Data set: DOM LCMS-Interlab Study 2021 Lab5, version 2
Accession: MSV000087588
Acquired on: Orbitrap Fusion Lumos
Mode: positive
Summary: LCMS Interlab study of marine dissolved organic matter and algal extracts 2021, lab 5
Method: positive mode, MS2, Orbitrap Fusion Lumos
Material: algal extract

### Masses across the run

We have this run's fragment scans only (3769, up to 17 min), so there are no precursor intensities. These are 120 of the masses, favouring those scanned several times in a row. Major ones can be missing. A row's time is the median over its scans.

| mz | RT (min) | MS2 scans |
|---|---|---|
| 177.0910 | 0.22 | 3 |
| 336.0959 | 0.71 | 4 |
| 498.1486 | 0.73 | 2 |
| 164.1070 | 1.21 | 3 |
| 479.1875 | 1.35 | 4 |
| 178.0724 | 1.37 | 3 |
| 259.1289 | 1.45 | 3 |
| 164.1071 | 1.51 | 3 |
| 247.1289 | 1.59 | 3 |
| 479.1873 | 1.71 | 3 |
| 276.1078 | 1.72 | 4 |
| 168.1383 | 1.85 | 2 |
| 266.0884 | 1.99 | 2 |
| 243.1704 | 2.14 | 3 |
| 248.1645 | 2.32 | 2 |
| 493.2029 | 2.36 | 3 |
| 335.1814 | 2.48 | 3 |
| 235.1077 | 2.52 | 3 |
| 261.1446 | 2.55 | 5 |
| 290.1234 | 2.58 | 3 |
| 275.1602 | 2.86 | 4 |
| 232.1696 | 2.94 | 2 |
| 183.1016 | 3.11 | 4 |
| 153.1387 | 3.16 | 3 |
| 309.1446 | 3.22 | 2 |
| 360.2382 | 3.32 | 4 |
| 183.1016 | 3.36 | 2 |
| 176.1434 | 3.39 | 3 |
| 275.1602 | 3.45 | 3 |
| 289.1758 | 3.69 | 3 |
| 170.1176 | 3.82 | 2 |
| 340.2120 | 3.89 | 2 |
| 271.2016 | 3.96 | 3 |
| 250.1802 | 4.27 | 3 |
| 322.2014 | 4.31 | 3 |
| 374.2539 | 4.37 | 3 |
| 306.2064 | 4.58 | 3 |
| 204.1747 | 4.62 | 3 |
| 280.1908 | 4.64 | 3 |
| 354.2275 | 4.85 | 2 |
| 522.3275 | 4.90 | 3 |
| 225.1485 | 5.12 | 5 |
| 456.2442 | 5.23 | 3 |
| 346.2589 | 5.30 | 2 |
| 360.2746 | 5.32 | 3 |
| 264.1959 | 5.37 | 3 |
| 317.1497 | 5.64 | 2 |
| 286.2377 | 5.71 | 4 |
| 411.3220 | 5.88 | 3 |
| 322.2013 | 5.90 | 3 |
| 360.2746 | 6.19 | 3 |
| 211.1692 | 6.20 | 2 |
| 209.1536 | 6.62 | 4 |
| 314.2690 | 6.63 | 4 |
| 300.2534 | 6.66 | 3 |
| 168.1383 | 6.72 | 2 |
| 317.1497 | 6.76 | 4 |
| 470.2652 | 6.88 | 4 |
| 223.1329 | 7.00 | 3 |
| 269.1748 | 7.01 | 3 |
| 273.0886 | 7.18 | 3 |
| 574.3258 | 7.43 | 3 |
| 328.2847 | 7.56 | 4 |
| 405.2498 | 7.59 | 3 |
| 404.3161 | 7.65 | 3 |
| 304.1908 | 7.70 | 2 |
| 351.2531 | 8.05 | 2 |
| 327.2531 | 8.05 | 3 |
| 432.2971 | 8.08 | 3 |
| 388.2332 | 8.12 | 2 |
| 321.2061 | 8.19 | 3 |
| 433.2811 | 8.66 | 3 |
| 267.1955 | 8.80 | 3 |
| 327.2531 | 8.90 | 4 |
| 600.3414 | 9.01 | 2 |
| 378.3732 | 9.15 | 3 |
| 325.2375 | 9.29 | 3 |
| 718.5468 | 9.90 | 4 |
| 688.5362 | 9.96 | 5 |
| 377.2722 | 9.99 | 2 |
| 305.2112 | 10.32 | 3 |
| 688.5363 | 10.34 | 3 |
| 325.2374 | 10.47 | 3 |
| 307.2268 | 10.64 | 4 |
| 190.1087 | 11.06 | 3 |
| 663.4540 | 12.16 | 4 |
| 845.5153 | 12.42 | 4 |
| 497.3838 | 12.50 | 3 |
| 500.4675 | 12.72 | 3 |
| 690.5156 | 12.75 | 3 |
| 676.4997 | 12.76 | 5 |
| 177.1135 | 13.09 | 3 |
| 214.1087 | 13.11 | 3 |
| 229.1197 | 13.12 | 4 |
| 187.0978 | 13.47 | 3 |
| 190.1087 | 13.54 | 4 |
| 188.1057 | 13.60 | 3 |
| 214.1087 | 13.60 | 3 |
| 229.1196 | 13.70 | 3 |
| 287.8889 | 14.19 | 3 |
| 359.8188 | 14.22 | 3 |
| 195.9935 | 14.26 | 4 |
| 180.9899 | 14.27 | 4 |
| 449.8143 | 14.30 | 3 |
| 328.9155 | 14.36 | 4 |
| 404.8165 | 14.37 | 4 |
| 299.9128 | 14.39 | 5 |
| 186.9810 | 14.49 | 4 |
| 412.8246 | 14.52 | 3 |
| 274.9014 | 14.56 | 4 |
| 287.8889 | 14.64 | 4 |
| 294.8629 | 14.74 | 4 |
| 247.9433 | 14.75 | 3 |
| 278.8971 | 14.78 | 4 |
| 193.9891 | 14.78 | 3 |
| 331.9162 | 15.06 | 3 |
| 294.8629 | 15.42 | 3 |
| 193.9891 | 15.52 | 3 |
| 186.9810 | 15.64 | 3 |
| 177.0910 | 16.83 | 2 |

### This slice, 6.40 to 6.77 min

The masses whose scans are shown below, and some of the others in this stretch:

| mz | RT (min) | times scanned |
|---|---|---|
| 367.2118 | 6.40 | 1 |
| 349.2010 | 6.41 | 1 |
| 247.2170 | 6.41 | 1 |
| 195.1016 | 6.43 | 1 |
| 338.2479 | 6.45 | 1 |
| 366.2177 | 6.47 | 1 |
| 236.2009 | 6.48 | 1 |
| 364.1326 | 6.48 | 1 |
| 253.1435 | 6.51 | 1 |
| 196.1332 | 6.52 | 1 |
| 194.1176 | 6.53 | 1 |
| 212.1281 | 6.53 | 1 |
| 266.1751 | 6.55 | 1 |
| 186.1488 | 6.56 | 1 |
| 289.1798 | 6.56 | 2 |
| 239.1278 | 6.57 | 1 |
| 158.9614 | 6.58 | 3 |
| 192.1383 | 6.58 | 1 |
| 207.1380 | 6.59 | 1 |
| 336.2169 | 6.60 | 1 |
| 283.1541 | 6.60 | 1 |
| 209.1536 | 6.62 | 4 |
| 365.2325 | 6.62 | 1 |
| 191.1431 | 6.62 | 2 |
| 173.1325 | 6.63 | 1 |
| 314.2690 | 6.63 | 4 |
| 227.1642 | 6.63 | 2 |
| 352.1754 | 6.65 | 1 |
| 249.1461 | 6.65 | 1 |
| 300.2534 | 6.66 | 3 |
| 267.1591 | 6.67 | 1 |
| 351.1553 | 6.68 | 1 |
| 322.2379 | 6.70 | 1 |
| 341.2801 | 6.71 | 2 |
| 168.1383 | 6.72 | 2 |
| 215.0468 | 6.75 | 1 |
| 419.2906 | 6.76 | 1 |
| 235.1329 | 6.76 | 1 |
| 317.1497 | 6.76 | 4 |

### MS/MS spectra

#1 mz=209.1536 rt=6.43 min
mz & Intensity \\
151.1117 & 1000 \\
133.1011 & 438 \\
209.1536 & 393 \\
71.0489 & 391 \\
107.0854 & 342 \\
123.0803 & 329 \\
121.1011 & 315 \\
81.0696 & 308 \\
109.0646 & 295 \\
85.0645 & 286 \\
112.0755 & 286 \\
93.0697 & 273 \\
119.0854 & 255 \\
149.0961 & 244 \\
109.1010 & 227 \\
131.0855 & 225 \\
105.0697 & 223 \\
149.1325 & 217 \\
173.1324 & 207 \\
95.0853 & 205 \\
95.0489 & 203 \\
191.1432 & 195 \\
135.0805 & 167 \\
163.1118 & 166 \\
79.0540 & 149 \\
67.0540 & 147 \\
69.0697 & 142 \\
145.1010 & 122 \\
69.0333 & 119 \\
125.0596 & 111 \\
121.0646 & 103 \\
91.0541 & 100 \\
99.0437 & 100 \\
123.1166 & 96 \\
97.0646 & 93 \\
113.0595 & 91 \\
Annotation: Ion C13H21O2+, likely [M+H]+ of C13H20O2; structure open. Confidence 0.81.
Peak assignments:
- m/z 209.1536 precursor
- m/z 191.1432 C13H19O+
- m/z 173.1324 C13H17+
- m/z 163.1118 C11H15O+
- m/z 151.1117 C10H15O+
- m/z 149.1325 C11H17+
- m/z 149.0961 C10H13O+
- m/z 145.1010 C11H13+
- m/z 135.0805 C9H11O+
- m/z 133.1011 C10H13+
- m/z 131.0855 C10H11+
- m/z 125.0596 C7H9O2+
- m/z 123.1166 C9H15+
- m/z 123.0803 C8H11O+
- m/z 121.1011 C9H13+
- m/z 121.0646 C8H9O+
- m/z 119.0854 C9H11+
- m/z 113.0595 C6H9O2+
- m/z 109.1010 C8H13+
- m/z 109.0646 C7H9O+
- m/z 107.0854 C8H11+
- m/z 105.0697 C8H9+
- m/z 99.0437 C5H7O2+
- m/z 97.0646 C6H9O+
- m/z 95.0853 C7H11+
- m/z 95.0489 C6H7O+
- m/z 93.0697 C7H9+
- m/z 91.0541 C7H7+
- m/z 85.0645 C5H9O+
- m/z 81.0696 C6H9+
- m/z 79.0540 C6H7+
- m/z 71.0489 C4H7O+
- m/z 69.0697 C5H9+
- m/z 69.0333 C4H5O+
- m/z 67.0540 C5H7+
Structure candidates for C13H20O2 [M+H]+, most likely first:
- CC(=O)C=CC12OC1(C)CCCC2(C)C: 0.07
- CC(=O)C=CC1C(C)=CC(O)CC1(C)C: 0.04
- CC(=O)C=CC1C(C)=CCC(O)C1(C)C: 0.03
- none of these: 0.86

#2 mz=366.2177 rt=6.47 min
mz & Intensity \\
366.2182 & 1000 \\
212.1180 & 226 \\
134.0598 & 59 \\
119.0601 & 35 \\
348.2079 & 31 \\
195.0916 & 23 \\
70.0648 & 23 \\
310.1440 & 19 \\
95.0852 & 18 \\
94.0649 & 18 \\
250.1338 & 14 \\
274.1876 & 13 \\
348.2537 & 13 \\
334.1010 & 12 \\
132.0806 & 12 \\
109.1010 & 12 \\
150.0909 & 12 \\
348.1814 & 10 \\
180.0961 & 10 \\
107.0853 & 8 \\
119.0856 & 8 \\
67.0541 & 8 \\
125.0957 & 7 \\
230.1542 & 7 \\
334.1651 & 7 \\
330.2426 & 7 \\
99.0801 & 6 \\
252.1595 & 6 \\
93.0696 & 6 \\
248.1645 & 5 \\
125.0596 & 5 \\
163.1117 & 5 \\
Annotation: Ion C22H28N3O2+, likely [M+H]+ of C22H27N3O2; structure open. Confidence 0.85. Likely class: Benzene and substituted derivatives.
Peak assignments:
- m/z 366.2182 precursor
- m/z 250.1338 C16H16N3+
- m/z 212.1180 C13H14N3+
- m/z 195.0916 C13H11N2+
- m/z 150.0909 C9H12NO+
- m/z 134.0598 C8H8NO+
- m/z 132.0806 C9H10N+
- m/z 119.0601 C7H7N2+
- m/z 109.1010 C8H13+
- m/z 95.0852 C7H11+
- m/z 94.0649 C6H8N+
- m/z 70.0648 C4H8N+

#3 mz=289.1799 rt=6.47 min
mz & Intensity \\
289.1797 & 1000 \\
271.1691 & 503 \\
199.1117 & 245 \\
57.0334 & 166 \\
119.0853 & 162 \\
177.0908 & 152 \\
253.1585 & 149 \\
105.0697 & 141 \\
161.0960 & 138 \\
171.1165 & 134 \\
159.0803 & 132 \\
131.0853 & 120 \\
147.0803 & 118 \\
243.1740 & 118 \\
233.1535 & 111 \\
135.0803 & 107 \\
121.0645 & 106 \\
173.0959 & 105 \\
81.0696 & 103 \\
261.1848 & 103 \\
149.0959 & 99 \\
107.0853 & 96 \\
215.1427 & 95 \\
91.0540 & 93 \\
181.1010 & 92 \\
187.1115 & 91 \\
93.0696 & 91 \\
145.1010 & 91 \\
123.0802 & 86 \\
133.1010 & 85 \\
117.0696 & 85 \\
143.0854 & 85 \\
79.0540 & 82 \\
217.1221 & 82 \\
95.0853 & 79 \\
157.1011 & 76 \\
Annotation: Composition C18H25O3+; not identified further. Confidence 1.00.
Peak assignments:
- m/z 289.1797 precursor
- m/z 271.1691 C18H23O2+
- m/z 261.1848 C17H25O2+
- m/z 253.1585 C18H21O+
- m/z 243.1740 C17H23O+
- m/z 233.1535 C15H21O2+
- m/z 217.1221 C14H17O2+
- m/z 215.1427 C15H19O+
- m/z 199.1117 C14H15O+
- m/z 187.1115 C13H15O+
- m/z 177.0908 C11H13O2+
- m/z 173.0959 C12H13O+
- m/z 171.1165 C13H15+
- m/z 161.0960 C11H13O+
- m/z 159.0803 C11H11O+
- m/z 157.1011 C12H13+
- m/z 149.0959 C10H13O+
- m/z 147.0803 C10H11O+
- m/z 145.1010 C11H13+
- m/z 143.0854 C11H11+
- m/z 135.0803 C9H11O+
- m/z 133.1010 C10H13+
- m/z 131.0853 C10H11+
- m/z 123.0802 C8H11O+
- m/z 121.0645 C8H9O+
- m/z 119.0853 C9H11+
- m/z 117.0696 C9H9+
- m/z 107.0853 C8H11+
- m/z 105.0697 C8H9+
- m/z 95.0853 C7H11+
- m/z 93.0696 C7H9+
- m/z 91.0540 C7H7+
- m/z 81.0696 C6H9+
- m/z 79.0540 C6H7+
- m/z 57.0334 C3H5O+

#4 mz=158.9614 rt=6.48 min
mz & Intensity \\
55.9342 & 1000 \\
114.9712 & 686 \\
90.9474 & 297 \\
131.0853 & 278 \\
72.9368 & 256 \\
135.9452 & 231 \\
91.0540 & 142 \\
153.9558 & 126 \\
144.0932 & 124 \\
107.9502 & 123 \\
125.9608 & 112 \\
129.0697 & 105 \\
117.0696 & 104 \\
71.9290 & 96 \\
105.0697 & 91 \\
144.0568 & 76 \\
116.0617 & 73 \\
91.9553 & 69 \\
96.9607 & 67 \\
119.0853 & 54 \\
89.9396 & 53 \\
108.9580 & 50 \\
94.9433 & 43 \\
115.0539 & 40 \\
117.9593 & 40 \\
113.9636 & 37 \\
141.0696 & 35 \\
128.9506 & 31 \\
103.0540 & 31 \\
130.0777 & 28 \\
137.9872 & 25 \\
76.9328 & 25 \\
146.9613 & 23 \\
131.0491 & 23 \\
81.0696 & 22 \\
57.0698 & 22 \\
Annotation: Likely salt cluster ion. Confidence 0.80.

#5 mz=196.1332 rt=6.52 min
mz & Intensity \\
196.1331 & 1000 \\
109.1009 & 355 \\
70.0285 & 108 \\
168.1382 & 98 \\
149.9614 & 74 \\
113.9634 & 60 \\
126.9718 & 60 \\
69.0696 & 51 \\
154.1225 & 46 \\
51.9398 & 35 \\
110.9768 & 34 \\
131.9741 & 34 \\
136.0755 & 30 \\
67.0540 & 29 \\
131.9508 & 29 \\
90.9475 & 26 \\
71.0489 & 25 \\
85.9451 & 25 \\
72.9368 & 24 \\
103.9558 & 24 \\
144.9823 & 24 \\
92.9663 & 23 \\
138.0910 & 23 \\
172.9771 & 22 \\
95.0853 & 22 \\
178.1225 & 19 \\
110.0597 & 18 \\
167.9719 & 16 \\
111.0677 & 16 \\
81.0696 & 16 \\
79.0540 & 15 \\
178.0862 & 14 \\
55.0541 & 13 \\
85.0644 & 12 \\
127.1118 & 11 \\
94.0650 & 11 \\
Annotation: Composition C11H18NO2+; not identified further. Confidence 1.00.
Peak assignments:
- m/z 196.1331 precursor
- m/z 178.1225 C11H16NO+
- m/z 168.1382 C10H18NO+
- m/z 154.1225 C9H16NO+
- m/z 138.0910 C8H12NO+
- m/z 136.0755 C8H10NO+
- m/z 110.0597 C6H8NO+
- m/z 109.1009 C8H13+
- m/z 95.0853 C7H11+
- m/z 81.0696 C6H9+
- m/z 79.0540 C6H7+
- m/z 71.0489 C4H7O+
- m/z 70.0285 C3H4NO+
- m/z 69.0696 C5H9+
- m/z 67.0540 C5H7+

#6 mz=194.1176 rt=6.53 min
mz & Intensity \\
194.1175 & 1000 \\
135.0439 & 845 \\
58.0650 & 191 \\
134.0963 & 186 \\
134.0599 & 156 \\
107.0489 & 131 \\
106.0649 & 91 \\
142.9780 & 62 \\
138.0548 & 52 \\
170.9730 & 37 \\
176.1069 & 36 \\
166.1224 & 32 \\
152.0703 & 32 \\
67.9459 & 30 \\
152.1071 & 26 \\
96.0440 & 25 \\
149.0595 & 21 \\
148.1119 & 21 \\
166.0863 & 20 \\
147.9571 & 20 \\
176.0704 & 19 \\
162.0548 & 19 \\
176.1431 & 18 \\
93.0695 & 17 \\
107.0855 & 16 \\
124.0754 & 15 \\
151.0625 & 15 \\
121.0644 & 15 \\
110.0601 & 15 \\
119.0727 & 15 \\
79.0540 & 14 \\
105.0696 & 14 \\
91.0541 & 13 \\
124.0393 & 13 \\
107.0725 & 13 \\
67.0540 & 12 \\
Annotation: Composition C11H16NO2+; not identified further. Confidence 0.96.
Peak assignments:
- m/z 194.1175 precursor
- m/z 176.1069 C11H14NO+
- m/z 138.0548 C7H8NO2+
- m/z 135.0439 C8H7O2+
- m/z 134.0963 C9H12N+
- m/z 134.0599 C8H8NO+
- m/z 107.0489 C7H7O+
- m/z 106.0649 C7H8N+
- m/z 58.0650 C3H8N+

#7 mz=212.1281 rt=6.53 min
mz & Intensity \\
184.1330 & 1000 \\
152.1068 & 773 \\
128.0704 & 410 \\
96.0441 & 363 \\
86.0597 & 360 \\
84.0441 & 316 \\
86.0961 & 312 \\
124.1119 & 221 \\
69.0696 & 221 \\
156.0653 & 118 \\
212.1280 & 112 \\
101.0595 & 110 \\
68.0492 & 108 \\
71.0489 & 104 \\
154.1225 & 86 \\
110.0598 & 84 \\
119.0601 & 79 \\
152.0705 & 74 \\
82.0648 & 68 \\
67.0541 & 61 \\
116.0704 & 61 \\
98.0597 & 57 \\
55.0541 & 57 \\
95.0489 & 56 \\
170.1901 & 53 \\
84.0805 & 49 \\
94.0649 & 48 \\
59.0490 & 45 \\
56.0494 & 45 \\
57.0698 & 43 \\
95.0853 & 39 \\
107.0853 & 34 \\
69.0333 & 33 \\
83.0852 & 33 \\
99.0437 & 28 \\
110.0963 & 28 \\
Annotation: Composition C11H18NO3+; not identified further. Confidence 0.98. Likely class: Carboxylic acids and derivatives.
Peak assignments:
- m/z 212.1280 precursor
- m/z 184.1330 C10H18NO2+
- m/z 156.0653 C7H10NO3+
- m/z 154.1225 C9H16NO+
- m/z 152.1068 C9H14NO+
- m/z 152.0705 C8H10NO2+
- m/z 128.0704 C6H10NO2+
- m/z 124.1119 C8H14N+
- m/z 116.0704 C5H10NO2+
- m/z 110.0598 C6H8NO+
- m/z 101.0595 C5H9O2+
- m/z 98.0597 C5H8NO+
- m/z 96.0441 C5H6NO+
- m/z 95.0489 C6H7O+
- m/z 94.0649 C6H8N+
- m/z 86.0961 C5H12N+
- m/z 86.0597 C4H8NO+
- m/z 84.0805 C5H10N+
- m/z 84.0441 C4H6NO+
- m/z 82.0648 C5H8N+
- m/z 71.0489 C4H7O+
- m/z 69.0696 C5H9+
- m/z 68.0492 C4H6N+
- m/z 67.0541 C5H7+
- m/z 59.0490 C3H7O+
- m/z 57.0698 C4H9+
- m/z 56.0494 C3H6N+
- m/z 55.0541 C4H7+

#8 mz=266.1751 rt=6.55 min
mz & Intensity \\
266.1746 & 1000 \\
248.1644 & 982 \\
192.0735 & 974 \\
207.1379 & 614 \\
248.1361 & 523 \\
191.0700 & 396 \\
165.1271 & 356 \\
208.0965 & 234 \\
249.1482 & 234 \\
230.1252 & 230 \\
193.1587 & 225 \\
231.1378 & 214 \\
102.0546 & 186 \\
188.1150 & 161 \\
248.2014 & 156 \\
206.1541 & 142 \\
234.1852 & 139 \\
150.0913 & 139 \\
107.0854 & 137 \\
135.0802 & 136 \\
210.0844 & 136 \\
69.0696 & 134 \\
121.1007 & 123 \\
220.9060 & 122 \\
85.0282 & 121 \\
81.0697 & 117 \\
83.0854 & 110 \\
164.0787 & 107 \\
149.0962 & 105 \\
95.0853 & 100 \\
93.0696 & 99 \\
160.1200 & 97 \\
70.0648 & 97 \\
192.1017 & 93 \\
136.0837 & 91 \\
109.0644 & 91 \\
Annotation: Composition C15H24NO3+; not identified further. Confidence 1.00.
Peak assignments:
- m/z 266.1746 precursor
- m/z 249.1482 C15H21O3+
- m/z 248.1644 C15H22NO2+
- m/z 231.1378 C15H19O2+
- m/z 208.0965 C11H14NO3+
- m/z 207.1379 C13H19O2+
- m/z 206.1541 C13H20NO+
- m/z 193.1587 C13H21O+
- m/z 192.1017 C11H14NO2+
- m/z 165.1271 C11H17O+
- m/z 150.0913 C9H12NO+
- m/z 149.0962 C10H13O+
- m/z 135.0802 C9H11O+
- m/z 121.1007 C9H13+
- m/z 109.0644 C7H9O+
- m/z 107.0854 C8H11+
- m/z 95.0853 C7H11+
- m/z 93.0696 C7H9+
- m/z 85.0282 C4H5O2+
- m/z 83.0854 C6H11+
- m/z 81.0697 C6H9+
- m/z 69.0696 C5H9+

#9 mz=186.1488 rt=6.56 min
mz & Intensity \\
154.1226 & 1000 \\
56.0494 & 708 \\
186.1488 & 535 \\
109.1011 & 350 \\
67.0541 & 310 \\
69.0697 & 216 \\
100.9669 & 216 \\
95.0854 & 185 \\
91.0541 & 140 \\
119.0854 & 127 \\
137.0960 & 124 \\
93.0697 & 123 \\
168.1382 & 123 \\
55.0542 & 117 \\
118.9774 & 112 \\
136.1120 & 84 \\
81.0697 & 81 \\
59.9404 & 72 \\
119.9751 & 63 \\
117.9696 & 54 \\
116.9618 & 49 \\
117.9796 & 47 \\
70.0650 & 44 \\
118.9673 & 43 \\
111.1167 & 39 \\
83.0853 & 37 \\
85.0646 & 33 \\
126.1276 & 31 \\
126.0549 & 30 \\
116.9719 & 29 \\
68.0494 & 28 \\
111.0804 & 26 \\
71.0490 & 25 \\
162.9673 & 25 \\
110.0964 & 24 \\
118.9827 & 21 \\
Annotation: Composition C10H20NO2+; not identified further. Confidence 1.00.
Peak assignments:
- m/z 186.1488 precursor
- m/z 168.1382 C10H18NO+
- m/z 154.1226 C9H16NO+
- m/z 137.0960 C9H13O+
- m/z 136.1120 C9H14N+
- m/z 119.0854 C9H11+
- m/z 109.1011 C8H13+
- m/z 95.0854 C7H11+
- m/z 93.0697 C7H9+
- m/z 91.0541 C7H7+
- m/z 81.0697 C6H9+
- m/z 70.0650 C4H8N+
- m/z 69.0697 C5H9+
- m/z 67.0541 C5H7+
- m/z 56.0494 C3H6N+
- m/z 55.0542 C4H7+

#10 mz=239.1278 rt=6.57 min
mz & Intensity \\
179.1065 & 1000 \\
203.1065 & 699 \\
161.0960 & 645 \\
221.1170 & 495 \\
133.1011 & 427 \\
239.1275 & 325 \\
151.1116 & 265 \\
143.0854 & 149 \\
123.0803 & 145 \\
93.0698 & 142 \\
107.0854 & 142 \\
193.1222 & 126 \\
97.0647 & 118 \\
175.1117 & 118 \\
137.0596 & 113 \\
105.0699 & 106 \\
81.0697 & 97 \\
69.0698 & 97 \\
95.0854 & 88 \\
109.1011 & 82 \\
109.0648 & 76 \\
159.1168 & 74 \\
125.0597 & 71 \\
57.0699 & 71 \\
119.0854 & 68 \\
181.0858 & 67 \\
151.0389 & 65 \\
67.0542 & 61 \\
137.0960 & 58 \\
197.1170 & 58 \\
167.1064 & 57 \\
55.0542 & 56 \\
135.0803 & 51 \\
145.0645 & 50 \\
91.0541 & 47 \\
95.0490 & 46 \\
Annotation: Level 3: related to the [M+H]+ ion of Methyl jasmonate, CCC=CCC1C(=O)CCC1CC(=O)OC, with +O -H2 (+13.9793 Da). Likely C13H18O4, observed as [M+H]+. Treat the relationship as a lead only.
Peak assignments:
- m/z 239.1275 precursor
- m/z 221.1170 C13H17O3+
- m/z 203.1065 C13H15O2+
- m/z 193.1222 C12H17O2+
- m/z 179.1065 C11H15O2+
- m/z 175.1117 C12H15O+
- m/z 161.0960 C11H13O+
- m/z 151.1116 C10H15O+
- m/z 151.0389 C8H7O3+
- m/z 145.0645 C10H9O+
- m/z 137.0960 C9H13O+
- m/z 137.0596 C8H9O2+
- m/z 135.0803 C9H11O+
- m/z 133.1011 C10H13+
- m/z 125.0597 C7H9O2+
- m/z 123.0803 C8H11O+
- m/z 119.0854 C9H11+
- m/z 109.1011 C8H13+
- m/z 109.0648 C7H9O+
- m/z 107.0854 C8H11+
- m/z 105.0699 C8H9+
- m/z 97.0647 C6H9O+
- m/z 95.0854 C7H11+
- m/z 95.0490 C6H7O+
- m/z 93.0698 C7H9+
- m/z 91.0541 C7H7+
- m/z 81.0697 C6H9+
- m/z 69.0698 C5H9+
- m/z 67.0542 C5H7+
- m/z 57.0699 C4H9+
- m/z 55.0542 C4H7+

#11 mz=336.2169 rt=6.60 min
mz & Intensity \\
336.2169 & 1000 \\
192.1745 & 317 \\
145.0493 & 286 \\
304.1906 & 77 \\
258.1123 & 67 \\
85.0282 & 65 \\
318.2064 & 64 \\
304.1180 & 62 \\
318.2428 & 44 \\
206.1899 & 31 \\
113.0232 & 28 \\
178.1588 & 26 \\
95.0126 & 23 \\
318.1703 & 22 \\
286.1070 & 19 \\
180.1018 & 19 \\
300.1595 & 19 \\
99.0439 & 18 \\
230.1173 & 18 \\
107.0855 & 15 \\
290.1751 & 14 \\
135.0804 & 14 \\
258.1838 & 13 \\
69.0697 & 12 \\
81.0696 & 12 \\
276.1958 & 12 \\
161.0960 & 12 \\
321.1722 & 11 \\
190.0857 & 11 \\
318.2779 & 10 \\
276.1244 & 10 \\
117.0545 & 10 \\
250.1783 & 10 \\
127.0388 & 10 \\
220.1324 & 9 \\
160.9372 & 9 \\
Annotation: Tentative composition C19H30NO4+. Confidence 0.65.
Peak assignments:
- m/z 336.2169 precursor
- m/z 318.2064 C19H28NO3+
- m/z 304.1906 C18H26NO3+
- m/z 290.1751 C17H24NO3+
- m/z 258.1838 C17H24NO+
- m/z 206.1899 C14H24N+
- m/z 192.1745 C13H22N+
- m/z 180.1018 C10H14NO2+
- m/z 178.1588 C12H20N+
- m/z 145.0493 C6H9O4+
- m/z 135.0804 C9H11O+
- m/z 113.0232 C5H5O3+
- m/z 107.0855 C8H11+
- m/z 99.0439 C5H7O2+
- m/z 95.0126 C5H3O2+
- m/z 85.0282 C4H5O2+

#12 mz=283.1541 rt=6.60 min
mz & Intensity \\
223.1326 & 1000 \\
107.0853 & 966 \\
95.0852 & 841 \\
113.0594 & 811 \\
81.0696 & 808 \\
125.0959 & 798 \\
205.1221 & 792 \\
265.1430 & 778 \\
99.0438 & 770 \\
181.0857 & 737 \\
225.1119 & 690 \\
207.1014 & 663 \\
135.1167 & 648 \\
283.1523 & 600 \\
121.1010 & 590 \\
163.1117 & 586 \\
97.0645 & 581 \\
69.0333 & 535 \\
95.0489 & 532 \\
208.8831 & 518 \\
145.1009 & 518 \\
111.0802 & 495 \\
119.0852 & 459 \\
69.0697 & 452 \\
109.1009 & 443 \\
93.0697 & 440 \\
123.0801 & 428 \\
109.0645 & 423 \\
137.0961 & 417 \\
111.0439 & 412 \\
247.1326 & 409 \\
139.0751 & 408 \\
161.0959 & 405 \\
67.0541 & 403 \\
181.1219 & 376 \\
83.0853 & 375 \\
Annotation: Composition C15H23O5+; not identified further. Confidence 1.00.
Peak assignments:
- m/z 283.1523 precursor
- m/z 265.1430 C15H21O4+
- m/z 247.1326 C15H19O3+
- m/z 225.1119 C12H17O4+
- m/z 223.1326 C13H19O3+
- m/z 207.1014 C12H15O3+
- m/z 205.1221 C13H17O2+
- m/z 181.1219 C11H17O2+
- m/z 181.0857 C10H13O3+
- m/z 163.1117 C11H15O+
- m/z 161.0959 C11H13O+
- m/z 145.1009 C11H13+
- m/z 139.0751 C8H11O2+
- m/z 137.0961 C9H13O+
- m/z 135.1167 C10H15+
- m/z 125.0959 C8H13O+
- m/z 123.0801 C8H11O+
- m/z 121.1010 C9H13+
- m/z 119.0852 C9H11+
- m/z 113.0594 C6H9O2+
- m/z 111.0802 C7H11O+
- m/z 111.0439 C6H7O2+
- m/z 109.1009 C8H13+
- m/z 109.0645 C7H9O+
- m/z 107.0853 C8H11+
- m/z 99.0438 C5H7O2+
- m/z 97.0645 C6H9O+
- m/z 95.0852 C7H11+
- m/z 95.0489 C6H7O+
- m/z 93.0697 C7H9+
- m/z 83.0853 C6H11+
- m/z 81.0696 C6H9+
- m/z 69.0697 C5H9+
- m/z 69.0333 C4H5O+
- m/z 67.0541 C5H7+

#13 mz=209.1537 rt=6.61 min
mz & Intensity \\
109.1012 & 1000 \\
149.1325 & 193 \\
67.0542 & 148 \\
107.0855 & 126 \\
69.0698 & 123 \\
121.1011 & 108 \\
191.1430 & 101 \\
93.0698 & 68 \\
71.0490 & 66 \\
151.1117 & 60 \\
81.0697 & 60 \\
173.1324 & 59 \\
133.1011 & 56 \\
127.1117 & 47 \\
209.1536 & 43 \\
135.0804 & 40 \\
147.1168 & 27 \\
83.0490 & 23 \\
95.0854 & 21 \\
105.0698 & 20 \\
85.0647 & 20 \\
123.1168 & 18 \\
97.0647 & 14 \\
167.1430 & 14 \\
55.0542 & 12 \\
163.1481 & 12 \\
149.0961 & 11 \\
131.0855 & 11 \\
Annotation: Composition C13H21O2+; not identified further. Confidence 1.00.
Peak assignments:
- m/z 209.1536 precursor
- m/z 191.1430 C13H19O+
- m/z 173.1324 C13H17+
- m/z 151.1117 C10H15O+
- m/z 149.1325 C11H17+
- m/z 135.0804 C9H11O+
- m/z 133.1011 C10H13+
- m/z 127.1117 C8H15O+
- m/z 121.1011 C9H13+
- m/z 109.1012 C8H13+
- m/z 107.0855 C8H11+
- m/z 93.0698 C7H9+
- m/z 81.0697 C6H9+
- m/z 71.0490 C4H7O+
- m/z 69.0698 C5H9+
- m/z 67.0542 C5H7+

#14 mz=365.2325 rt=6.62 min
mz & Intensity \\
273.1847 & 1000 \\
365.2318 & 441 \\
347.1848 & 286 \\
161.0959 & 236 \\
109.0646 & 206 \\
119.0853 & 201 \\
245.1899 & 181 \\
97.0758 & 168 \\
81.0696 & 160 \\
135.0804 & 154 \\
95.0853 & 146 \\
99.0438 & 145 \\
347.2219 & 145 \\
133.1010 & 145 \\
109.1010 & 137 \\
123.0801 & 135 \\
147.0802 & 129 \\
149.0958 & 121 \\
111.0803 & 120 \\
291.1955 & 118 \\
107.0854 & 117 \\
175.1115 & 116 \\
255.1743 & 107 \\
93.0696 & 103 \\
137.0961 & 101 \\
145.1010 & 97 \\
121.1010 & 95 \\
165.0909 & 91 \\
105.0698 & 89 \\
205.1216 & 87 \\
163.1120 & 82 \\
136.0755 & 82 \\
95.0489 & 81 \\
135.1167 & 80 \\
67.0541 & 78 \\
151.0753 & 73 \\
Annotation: Composition C21H33O5+; not identified further. Confidence 1.00.
Peak assignments:
- m/z 365.2318 precursor
- m/z 347.2219 C21H31O4+
- m/z 291.1955 C18H27O3+
- m/z 273.1847 C18H25O2+
- m/z 255.1743 C18H23O+
- m/z 245.1899 C17H25O+
- m/z 205.1216 C13H17O2+
- m/z 175.1115 C12H15O+
- m/z 165.0909 C10H13O2+
- m/z 163.1120 C11H15O+
- m/z 161.0959 C11H13O+
- m/z 151.0753 C9H11O2+
- m/z 149.0958 C10H13O+
- m/z 147.0802 C10H11O+
- m/z 145.1010 C11H13+
- m/z 137.0961 C9H13O+
- m/z 135.1167 C10H15+
- m/z 135.0804 C9H11O+
- m/z 133.1010 C10H13+
- m/z 123.0801 C8H11O+
- m/z 121.1010 C9H13+
- m/z 119.0853 C9H11+
- m/z 111.0803 C7H11O+
- m/z 109.1010 C8H13+
- m/z 109.0646 C7H9O+
- m/z 107.0854 C8H11+
- m/z 105.0698 C8H9+
- m/z 99.0438 C5H7O2+
- m/z 95.0853 C7H11+
- m/z 95.0489 C6H7O+
- m/z 93.0696 C7H9+
- m/z 81.0696 C6H9+
- m/z 67.0541 C5H7+

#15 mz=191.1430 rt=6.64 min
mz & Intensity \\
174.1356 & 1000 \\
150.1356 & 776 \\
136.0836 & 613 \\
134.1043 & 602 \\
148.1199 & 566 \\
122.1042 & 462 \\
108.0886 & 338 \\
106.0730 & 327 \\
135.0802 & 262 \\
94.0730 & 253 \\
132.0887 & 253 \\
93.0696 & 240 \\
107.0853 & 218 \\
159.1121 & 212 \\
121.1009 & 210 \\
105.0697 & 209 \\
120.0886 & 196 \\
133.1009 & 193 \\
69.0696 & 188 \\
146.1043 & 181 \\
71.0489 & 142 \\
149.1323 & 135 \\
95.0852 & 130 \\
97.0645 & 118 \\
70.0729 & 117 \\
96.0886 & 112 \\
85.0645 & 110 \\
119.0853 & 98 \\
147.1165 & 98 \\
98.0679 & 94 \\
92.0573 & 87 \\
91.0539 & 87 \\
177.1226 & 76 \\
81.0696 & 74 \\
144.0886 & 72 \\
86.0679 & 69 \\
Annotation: This mass peaks at the same time as that of scan 1, and the two masses fit one molecule, C13H20O2, as [M+H]+ there and [M+H-H2O]+ here. The ion is then C13H19O+.

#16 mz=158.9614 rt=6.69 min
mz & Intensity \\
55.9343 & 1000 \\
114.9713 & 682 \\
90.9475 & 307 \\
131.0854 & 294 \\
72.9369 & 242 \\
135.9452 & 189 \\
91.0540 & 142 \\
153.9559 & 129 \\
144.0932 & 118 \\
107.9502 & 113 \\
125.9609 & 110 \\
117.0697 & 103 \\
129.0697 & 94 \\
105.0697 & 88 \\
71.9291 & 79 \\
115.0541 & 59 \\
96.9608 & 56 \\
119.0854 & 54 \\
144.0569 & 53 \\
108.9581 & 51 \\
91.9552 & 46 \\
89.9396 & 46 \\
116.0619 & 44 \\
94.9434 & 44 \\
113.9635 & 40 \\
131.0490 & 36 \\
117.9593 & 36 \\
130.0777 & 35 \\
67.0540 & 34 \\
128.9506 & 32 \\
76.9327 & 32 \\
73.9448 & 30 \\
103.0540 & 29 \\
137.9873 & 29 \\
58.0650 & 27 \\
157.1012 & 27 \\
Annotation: Likely salt cluster ion. Confidence 0.80.

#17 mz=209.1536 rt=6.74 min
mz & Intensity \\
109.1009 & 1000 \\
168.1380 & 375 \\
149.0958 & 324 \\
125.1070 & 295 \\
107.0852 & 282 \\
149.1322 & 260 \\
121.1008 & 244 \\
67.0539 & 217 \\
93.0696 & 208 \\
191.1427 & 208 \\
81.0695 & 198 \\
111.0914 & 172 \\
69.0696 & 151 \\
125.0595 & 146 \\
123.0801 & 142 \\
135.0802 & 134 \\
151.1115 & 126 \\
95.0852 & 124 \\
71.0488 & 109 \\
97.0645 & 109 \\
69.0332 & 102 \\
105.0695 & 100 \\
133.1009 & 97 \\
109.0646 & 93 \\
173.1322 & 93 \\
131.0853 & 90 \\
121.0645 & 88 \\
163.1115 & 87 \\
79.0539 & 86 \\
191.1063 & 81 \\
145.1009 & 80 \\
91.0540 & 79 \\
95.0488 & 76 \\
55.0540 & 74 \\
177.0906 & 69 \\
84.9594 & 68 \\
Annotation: Composition C13H21O2+; not identified further. Confidence 1.00.
Peak assignments:
- m/z 191.1427 C13H19O+
- m/z 173.1322 C13H17+
- m/z 163.1115 C11H15O+
- m/z 151.1115 C10H15O+
- m/z 149.1322 C11H17+
- m/z 149.0958 C10H13O+
- m/z 145.1009 C11H13+
- m/z 135.0802 C9H11O+
- m/z 133.1009 C10H13+
- m/z 131.0853 C10H11+
- m/z 125.0595 C7H9O2+
- m/z 123.0801 C8H11O+
- m/z 121.1008 C9H13+
- m/z 121.0645 C8H9O+
- m/z 109.1009 C8H13+
- m/z 109.0646 C7H9O+
- m/z 107.0852 C8H11+
- m/z 105.0695 C8H9+
- m/z 97.0645 C6H9O+
- m/z 95.0852 C7H11+
- m/z 95.0488 C6H7O+
- m/z 93.0696 C7H9+
- m/z 91.0540 C7H7+
- m/z 81.0695 C6H9+
- m/z 79.0539 C6H7+
- m/z 71.0488 C4H7O+
- m/z 69.0696 C5H9+
- m/z 69.0332 C4H5O+
- m/z 67.0539 C5H7+
- m/z 55.0540 C4H7+

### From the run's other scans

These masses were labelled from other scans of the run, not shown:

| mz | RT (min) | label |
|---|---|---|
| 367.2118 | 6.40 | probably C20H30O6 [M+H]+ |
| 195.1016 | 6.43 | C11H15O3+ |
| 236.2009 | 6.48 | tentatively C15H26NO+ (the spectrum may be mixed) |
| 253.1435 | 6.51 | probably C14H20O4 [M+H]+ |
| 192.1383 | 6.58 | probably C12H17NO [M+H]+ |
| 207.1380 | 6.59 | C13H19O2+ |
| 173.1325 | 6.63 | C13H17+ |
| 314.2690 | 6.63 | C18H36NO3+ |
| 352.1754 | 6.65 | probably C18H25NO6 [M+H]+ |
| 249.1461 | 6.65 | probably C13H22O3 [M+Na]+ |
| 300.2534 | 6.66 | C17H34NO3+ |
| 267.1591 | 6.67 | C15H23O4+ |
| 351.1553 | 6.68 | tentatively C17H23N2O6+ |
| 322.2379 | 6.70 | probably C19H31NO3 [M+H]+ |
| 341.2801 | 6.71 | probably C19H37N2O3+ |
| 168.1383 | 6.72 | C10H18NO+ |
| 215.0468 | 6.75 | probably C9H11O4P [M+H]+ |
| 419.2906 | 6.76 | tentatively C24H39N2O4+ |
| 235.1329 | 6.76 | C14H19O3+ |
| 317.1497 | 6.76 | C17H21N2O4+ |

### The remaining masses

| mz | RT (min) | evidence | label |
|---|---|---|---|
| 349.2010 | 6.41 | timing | probably [M+H-H2O]+ of the molecule that gives 367.2118 (C20H30O6) |
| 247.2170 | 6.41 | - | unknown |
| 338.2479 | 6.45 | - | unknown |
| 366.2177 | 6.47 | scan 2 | probably C22H27N3O2 [M+H]+ |
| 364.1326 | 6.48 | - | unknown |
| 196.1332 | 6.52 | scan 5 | C11H18NO2+ |
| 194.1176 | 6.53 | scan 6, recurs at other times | C11H16NO2+ (perhaps background, or a peak's tail) |
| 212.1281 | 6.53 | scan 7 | C11H18NO3+ |
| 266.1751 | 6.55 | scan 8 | C15H24NO3+ |
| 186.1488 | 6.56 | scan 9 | C10H20NO2+ |
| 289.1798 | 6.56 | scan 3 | C18H25O3+ |
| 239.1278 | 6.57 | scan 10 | probably C13H18O4 [M+H]+ |
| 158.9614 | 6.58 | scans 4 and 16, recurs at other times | probably a salt cluster ion (perhaps background, or a peak's tail) |
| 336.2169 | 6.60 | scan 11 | tentatively C19H30NO4+ |
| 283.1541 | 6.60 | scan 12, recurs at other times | C15H23O5+ (perhaps background, or a peak's tail) |
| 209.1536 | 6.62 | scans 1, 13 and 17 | probably C13H20O2 [M+H]+ |
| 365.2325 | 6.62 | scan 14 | C21H33O5+ |
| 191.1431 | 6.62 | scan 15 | probably C13H19O+ (the spectrum may be mixed) |
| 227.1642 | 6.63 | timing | probably [M+H]+ of the molecule that gives 249.1461 (C13H22O3) |

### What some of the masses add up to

- At 6.40 min, 2 masses probably come from one molecule, C20H30O6: 367.2118 [M+H]+ and 349.2010 [M+H-H2O]+.
- At 6.65 min, 2 masses probably come from one molecule, C13H22O3: 249.1461 [M+Na]+ and 227.1642 [M+H]+.